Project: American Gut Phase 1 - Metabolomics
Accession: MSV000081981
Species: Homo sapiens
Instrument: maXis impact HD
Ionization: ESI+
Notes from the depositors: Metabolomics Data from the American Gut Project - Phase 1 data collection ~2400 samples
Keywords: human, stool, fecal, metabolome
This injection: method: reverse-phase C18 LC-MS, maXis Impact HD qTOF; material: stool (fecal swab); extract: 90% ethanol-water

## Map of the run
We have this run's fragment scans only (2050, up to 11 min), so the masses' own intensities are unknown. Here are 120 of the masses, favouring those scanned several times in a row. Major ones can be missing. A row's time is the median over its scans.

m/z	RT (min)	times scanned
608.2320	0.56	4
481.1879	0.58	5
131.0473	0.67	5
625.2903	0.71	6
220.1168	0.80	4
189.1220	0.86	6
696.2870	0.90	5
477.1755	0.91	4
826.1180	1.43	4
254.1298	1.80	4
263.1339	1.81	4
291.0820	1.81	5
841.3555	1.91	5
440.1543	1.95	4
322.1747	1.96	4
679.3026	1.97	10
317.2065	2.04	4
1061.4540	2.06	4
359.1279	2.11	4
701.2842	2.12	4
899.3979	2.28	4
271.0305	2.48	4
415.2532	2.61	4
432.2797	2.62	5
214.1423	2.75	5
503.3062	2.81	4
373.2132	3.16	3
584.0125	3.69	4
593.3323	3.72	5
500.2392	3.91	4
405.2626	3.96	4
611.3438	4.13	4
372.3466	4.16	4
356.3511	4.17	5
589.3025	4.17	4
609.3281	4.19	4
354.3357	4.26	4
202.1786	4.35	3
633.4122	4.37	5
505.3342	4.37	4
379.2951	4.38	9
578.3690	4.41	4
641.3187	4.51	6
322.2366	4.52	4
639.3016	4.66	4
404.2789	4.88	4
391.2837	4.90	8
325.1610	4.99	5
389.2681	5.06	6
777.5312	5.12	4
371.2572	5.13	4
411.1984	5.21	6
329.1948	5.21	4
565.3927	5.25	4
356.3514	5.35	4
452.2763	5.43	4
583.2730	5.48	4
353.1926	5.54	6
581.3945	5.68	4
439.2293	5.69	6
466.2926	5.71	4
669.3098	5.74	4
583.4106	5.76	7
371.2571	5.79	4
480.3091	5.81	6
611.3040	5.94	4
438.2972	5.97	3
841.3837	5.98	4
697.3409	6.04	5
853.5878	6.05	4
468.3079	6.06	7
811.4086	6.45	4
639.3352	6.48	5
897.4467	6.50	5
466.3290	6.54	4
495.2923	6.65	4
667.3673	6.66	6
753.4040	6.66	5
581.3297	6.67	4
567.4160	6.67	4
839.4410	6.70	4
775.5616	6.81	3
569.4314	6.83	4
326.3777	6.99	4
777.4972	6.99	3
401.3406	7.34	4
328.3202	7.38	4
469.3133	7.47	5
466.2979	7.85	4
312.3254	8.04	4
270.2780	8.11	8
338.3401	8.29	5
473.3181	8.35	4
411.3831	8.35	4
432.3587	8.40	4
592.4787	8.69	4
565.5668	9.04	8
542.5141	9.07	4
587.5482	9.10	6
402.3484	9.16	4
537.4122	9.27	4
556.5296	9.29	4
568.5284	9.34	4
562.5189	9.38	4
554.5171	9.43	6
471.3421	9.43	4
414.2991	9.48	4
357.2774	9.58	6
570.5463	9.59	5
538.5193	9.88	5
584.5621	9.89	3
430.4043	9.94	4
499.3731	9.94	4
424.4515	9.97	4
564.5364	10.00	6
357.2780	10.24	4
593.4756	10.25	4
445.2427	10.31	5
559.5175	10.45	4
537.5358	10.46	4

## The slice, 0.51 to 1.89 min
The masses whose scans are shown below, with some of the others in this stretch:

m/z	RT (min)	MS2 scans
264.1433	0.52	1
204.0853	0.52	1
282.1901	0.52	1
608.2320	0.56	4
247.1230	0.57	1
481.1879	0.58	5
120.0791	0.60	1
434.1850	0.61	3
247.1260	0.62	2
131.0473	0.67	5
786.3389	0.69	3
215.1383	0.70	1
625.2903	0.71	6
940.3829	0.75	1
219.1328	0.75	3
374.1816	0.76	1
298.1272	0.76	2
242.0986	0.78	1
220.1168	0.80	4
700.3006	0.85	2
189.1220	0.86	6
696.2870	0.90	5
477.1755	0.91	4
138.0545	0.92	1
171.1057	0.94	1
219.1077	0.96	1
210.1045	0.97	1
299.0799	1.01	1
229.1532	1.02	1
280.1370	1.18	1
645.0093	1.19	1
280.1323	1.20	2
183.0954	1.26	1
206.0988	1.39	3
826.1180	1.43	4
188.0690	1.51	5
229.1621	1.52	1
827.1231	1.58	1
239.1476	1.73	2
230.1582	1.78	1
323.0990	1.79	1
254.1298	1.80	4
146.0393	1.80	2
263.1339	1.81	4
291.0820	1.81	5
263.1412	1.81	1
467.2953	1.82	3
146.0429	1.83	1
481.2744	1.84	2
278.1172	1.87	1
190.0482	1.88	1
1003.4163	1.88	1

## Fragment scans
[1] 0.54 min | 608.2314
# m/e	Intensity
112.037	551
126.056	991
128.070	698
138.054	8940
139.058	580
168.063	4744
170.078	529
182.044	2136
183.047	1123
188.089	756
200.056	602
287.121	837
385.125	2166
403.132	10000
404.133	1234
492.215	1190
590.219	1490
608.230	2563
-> No formula scored well. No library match.

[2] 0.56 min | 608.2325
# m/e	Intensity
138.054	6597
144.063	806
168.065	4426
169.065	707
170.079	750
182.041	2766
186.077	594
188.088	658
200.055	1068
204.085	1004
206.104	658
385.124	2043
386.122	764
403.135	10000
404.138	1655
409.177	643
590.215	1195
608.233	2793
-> Losses from the precursor: H2O to 590.215. Fragments with one fitting formula: 168.065 C8H10NO3+. No formula scored well. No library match.

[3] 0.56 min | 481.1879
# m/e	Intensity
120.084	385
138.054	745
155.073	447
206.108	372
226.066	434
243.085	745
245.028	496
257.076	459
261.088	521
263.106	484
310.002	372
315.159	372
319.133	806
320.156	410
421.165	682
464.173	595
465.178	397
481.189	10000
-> Losses from the precursor: C2H4O2 to 421.165, C6H10O5 to 319.133. Fragments with one fitting formula: 138.054 C7H8NO2+. No formula scored well. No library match.

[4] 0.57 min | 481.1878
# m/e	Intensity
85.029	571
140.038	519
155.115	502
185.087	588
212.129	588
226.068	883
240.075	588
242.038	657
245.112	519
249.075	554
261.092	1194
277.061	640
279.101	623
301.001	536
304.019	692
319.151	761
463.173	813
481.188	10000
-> Losses from the precursor: H2O to 463.173. Fragments with one fitting formula: 85.029 C4H5O2+. No formula scored well. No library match.

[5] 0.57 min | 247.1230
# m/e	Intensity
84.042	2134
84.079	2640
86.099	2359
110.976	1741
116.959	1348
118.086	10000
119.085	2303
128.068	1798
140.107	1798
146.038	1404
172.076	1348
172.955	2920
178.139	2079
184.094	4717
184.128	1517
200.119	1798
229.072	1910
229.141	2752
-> Fragments with one fitting formula: 119.085 C9H11+, 118.086 C5H12NO2+. No formula scored well. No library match.

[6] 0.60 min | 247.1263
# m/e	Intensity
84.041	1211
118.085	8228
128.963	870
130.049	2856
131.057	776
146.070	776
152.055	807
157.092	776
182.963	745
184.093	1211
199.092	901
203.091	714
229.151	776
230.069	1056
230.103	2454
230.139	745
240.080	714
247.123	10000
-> Fragments with one fitting formula: 118.085 C5H12NO2+. No formula scored well. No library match.

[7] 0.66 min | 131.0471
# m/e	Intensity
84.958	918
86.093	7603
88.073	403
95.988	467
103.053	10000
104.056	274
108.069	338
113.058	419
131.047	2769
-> Losses from the precursor: CO to 103.053. Fragments with one fitting formula: 103.053 C8H7+. No formula scored well. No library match.

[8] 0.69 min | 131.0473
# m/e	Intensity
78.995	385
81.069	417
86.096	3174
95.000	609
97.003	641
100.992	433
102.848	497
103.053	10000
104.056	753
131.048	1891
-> Fragments with one fitting formula: 103.053 C8H7+. No formula scored well. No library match.

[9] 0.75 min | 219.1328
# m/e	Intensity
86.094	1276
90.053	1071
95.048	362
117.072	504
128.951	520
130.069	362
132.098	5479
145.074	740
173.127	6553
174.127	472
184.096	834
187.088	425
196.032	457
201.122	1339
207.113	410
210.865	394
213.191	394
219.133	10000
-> [M+H]+ of C9H18N2O4; a weak lead is Serylleucine, CC(C)CC(NC(=O)C(N)CO)C(=O)O or something close to it. Likely class: Carboxylic acids and derivatives. This scan alone may not settle the call.
Assigned peaks:
- 219.133 C9H19N2O4+ (precursor)
- 201.122 C9H17N2O3+
- 184.096 C9H14NO3+
- 173.127 C8H17N2O2+
- 95.048 C6H7O+
Possible structures for C9H18N2O4 [M+H]+ (probability):
- Serylleucine, CC(C)CC(NC(=O)C(N)CO)C(=O)O 0.38
- CC(C)CC(NC(=O)C(O)CN)C(=O)O 0.10
- Ser-Ile, CCC(C)C(NC(=O)C(N)CO)C(=O)O 0.03
- something else 0.49

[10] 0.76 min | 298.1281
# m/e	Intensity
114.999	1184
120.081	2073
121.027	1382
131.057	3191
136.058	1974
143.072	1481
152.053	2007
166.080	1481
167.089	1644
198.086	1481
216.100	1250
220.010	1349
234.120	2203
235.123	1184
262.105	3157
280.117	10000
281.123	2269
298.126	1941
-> Best ion formula, uncertain: C14H20NO6+.

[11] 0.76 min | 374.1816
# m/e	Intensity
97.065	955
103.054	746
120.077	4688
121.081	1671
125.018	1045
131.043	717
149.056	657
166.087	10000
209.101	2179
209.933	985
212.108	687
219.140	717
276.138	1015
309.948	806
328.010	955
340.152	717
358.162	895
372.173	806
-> Best ion formula, uncertain: C17H28NO8+. This scan alone may not settle the call.

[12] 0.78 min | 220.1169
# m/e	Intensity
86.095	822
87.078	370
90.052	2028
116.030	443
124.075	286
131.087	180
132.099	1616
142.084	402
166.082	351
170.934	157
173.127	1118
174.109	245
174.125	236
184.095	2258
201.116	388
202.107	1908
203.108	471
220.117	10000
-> [M+H]+ of C9H17NO5; best candidate, uncertain: pantothenic acid, CC(C)(CO)C(O)C(=O)NCCC(=O)O.

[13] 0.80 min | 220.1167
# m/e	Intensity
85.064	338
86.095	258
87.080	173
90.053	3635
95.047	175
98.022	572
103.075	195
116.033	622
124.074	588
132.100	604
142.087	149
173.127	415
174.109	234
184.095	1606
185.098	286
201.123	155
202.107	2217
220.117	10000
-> [M+H]+ of C9H17NO5: pantothenic acid, CC(C)(CO)C(O)C(=O)NCCC(=O)O.
Assigned peaks:
- 220.117 C9H18NO5+ (precursor)
- 202.107 C9H16NO4+
- 184.095 C9H14NO3+
- 132.100 C6H14NO2+
- 124.074 C7H10NO+
- 116.033 C4H6NO3+
- 103.075 C5H11O2+
- 98.022 C4H4NO2+
- 87.080 C5H11O+
- 85.064 C5H9O+
Possible structures for C9H17NO5 [M+H]+ (probability):
- pantothenic acid, CC(C)(CO)C(O)C(=O)NCCC(=O)O 0.91
- something else 0.09

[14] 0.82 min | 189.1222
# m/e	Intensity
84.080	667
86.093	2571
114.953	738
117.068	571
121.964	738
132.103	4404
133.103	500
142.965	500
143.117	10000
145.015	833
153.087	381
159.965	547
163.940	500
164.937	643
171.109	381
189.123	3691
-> Ion C8H17N2O3+, likely [M+H]+ of C8H16N2O3; structure open. Likely class: Carboxylic acids and derivatives. This scan alone may not settle the call.
Assigned peaks:
- 189.123 C8H17N2O3+ (precursor)
- 143.117 C7H15N2O+
- 84.080 C5H10N+
Possible structures for C8H16N2O3 [M+H]+ (probability):
- Gly-Ile, CCC(C)C(NC(=O)CN)C(=O)O 0.14
- something else 0.86

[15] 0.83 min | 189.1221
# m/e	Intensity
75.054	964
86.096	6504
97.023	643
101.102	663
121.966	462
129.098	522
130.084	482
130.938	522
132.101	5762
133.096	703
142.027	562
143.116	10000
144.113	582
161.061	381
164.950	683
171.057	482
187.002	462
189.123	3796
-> Best ion formula, uncertain: C8H17N2O3+. This scan alone may not settle the call.
Assigned peaks:
- 189.123 C8H17N2O3+ (precursor)
- 143.116 C7H15N2O+
- 133.096 C5H13N2O2+
- 132.101 C6H14NO2+
- 86.096 C5H12N+
Possible structures for C8H16N2O3 [M+H]+ (probability):
- Gly-Leu, CC(C)CC(NC(=O)CN)C(=O)O 0.44
- something else 0.56

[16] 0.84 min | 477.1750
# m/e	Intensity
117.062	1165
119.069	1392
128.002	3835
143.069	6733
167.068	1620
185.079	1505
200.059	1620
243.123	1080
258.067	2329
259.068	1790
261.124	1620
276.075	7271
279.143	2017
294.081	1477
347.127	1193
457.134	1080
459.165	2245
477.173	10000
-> Fragments with one fitting formula: 143.069 C7H11O3+, 119.069 C5H11O3+. No formula scored well. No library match.

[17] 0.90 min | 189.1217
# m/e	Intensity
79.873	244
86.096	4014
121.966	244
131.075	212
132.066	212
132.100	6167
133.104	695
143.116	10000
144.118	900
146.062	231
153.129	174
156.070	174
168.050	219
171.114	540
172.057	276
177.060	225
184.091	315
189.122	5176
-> Losses from the precursor: CH2O2 to 143.116. Fragments with one fitting formula: 86.096 C5H12N+. Commonly read as 86.096 (leucine or isoleucine immonium), though other structures fit. No formula scored well. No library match.

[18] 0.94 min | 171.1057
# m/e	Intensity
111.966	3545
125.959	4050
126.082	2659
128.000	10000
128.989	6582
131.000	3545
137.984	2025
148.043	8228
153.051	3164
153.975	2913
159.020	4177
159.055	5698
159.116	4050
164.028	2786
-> Losses from the precursor: CH3NO to 126.082. No formula scored well. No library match.

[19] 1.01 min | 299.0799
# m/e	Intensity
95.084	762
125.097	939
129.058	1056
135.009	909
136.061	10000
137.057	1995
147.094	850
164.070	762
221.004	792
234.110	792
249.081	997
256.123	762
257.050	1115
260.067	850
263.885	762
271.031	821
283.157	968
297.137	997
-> Fragments with one fitting formula: 95.084 C7H11+. No formula scored well. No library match.

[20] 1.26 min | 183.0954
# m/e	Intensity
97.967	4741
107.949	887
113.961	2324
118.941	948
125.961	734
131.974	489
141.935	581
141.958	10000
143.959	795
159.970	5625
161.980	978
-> Likely inorganic or metal-containing ion.

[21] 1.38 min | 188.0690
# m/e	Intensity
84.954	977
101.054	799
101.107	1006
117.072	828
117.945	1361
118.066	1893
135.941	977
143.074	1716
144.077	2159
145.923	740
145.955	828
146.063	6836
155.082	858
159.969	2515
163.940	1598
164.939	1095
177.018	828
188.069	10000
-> Losses from the precursor: CO2 to 144.077. No formula scored well. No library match.

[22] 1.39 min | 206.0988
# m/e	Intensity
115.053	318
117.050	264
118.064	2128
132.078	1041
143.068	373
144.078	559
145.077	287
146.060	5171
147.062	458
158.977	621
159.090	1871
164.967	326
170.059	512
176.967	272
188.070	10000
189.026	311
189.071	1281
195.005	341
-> Fragments with one fitting formula: 118.064 C8H8N+. No formula scored well. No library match.

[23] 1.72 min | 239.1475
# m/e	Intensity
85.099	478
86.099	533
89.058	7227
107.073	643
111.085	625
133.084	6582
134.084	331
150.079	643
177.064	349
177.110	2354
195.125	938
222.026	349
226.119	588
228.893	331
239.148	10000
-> [M+H]+ of C10H22O6, probably pentaethylene glycol, OCCOCCOCCOCCOCCO. Likely class: Organooxygen compounds. This scan alone may not settle the call.
Assigned peaks:
- 239.148 C10H23O6+ (precursor)
- 133.084 C6H13O3+
- 89.058 C4H9O2+
Possible structures for C10H22O6 [M+H]+ (probability):
- pentaethylene glycol, OCCOCCOCCOCCOCCO 0.82
- something else 0.18

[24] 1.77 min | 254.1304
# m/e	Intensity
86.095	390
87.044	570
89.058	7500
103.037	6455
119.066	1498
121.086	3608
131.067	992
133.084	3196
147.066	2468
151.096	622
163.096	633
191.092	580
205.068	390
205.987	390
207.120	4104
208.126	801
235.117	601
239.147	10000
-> No formula scored well. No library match.

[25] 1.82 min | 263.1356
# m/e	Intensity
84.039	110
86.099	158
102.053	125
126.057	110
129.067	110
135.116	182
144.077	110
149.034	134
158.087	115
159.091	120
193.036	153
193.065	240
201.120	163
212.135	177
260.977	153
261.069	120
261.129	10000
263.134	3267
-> Best ion formula, uncertain: C12H20N2NaO3+. This ion alone may not settle the call.

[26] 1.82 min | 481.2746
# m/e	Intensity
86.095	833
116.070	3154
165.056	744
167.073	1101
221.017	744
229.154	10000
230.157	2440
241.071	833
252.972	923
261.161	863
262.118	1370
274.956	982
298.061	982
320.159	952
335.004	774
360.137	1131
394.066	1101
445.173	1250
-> Fragments with one fitting formula: 116.070 C5H10NO2+, 86.095 C5H12N+. No formula scored well. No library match.

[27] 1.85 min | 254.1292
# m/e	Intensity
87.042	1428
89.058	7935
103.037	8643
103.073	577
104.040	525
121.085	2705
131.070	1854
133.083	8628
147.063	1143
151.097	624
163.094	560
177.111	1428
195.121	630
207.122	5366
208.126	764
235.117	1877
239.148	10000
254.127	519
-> No formula scored well. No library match.

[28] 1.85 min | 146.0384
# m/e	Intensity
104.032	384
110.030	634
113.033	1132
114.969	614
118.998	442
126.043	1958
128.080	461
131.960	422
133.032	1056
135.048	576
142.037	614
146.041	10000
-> No formula scored well. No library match.

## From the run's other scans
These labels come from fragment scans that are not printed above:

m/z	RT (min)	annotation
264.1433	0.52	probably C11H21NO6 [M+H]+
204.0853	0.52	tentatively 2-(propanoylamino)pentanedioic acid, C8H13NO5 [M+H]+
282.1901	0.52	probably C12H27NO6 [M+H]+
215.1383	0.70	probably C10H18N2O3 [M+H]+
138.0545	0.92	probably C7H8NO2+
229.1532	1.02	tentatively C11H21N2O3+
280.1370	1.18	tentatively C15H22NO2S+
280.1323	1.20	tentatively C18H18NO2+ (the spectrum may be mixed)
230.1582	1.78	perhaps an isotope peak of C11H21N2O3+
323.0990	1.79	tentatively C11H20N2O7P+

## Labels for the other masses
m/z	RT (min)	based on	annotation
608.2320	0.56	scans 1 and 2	not assigned
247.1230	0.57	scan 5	not assigned
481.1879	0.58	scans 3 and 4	not assigned
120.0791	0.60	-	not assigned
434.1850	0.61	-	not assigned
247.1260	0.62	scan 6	not assigned
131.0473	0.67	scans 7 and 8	not assigned
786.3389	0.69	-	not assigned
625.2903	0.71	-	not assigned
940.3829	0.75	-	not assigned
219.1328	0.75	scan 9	tentatively Serylleucine or an isomer, C9H18N2O4 [M+H]+
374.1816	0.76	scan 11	tentatively C17H28NO8+
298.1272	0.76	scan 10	tentatively C14H20NO6+
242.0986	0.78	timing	probably [M+Na]+ of the molecule that gives 220.1168 (pantothenic acid)
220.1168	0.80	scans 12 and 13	pantothenic acid, C9H17NO5 [M+H]+
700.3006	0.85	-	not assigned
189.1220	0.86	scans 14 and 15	probably C8H16N2O3 [M+H]+
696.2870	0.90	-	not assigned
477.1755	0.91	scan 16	not assigned
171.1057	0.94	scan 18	not assigned
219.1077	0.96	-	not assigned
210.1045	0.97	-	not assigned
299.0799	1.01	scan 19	not assigned
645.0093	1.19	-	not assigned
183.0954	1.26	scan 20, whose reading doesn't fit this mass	not assigned
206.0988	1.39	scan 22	not assigned
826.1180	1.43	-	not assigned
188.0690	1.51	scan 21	not assigned
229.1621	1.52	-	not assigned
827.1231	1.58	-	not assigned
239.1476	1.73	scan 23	likely pentaethylene glycol, C10H22O6 [M+H]+, usually a lab contaminant
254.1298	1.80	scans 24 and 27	not assigned
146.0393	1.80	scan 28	not assigned
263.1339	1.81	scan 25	tentatively C12H20N2NaO3+
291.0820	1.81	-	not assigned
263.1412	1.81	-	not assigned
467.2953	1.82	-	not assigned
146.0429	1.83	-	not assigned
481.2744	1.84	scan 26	not assigned
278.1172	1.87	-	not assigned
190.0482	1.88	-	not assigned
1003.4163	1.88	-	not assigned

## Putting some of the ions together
- At 0.80 min, 2 masses probably come from one molecule, pantothenic acid (C9H17NO5): 220.1168 [M+H]+ and 242.0986 [M+Na]+.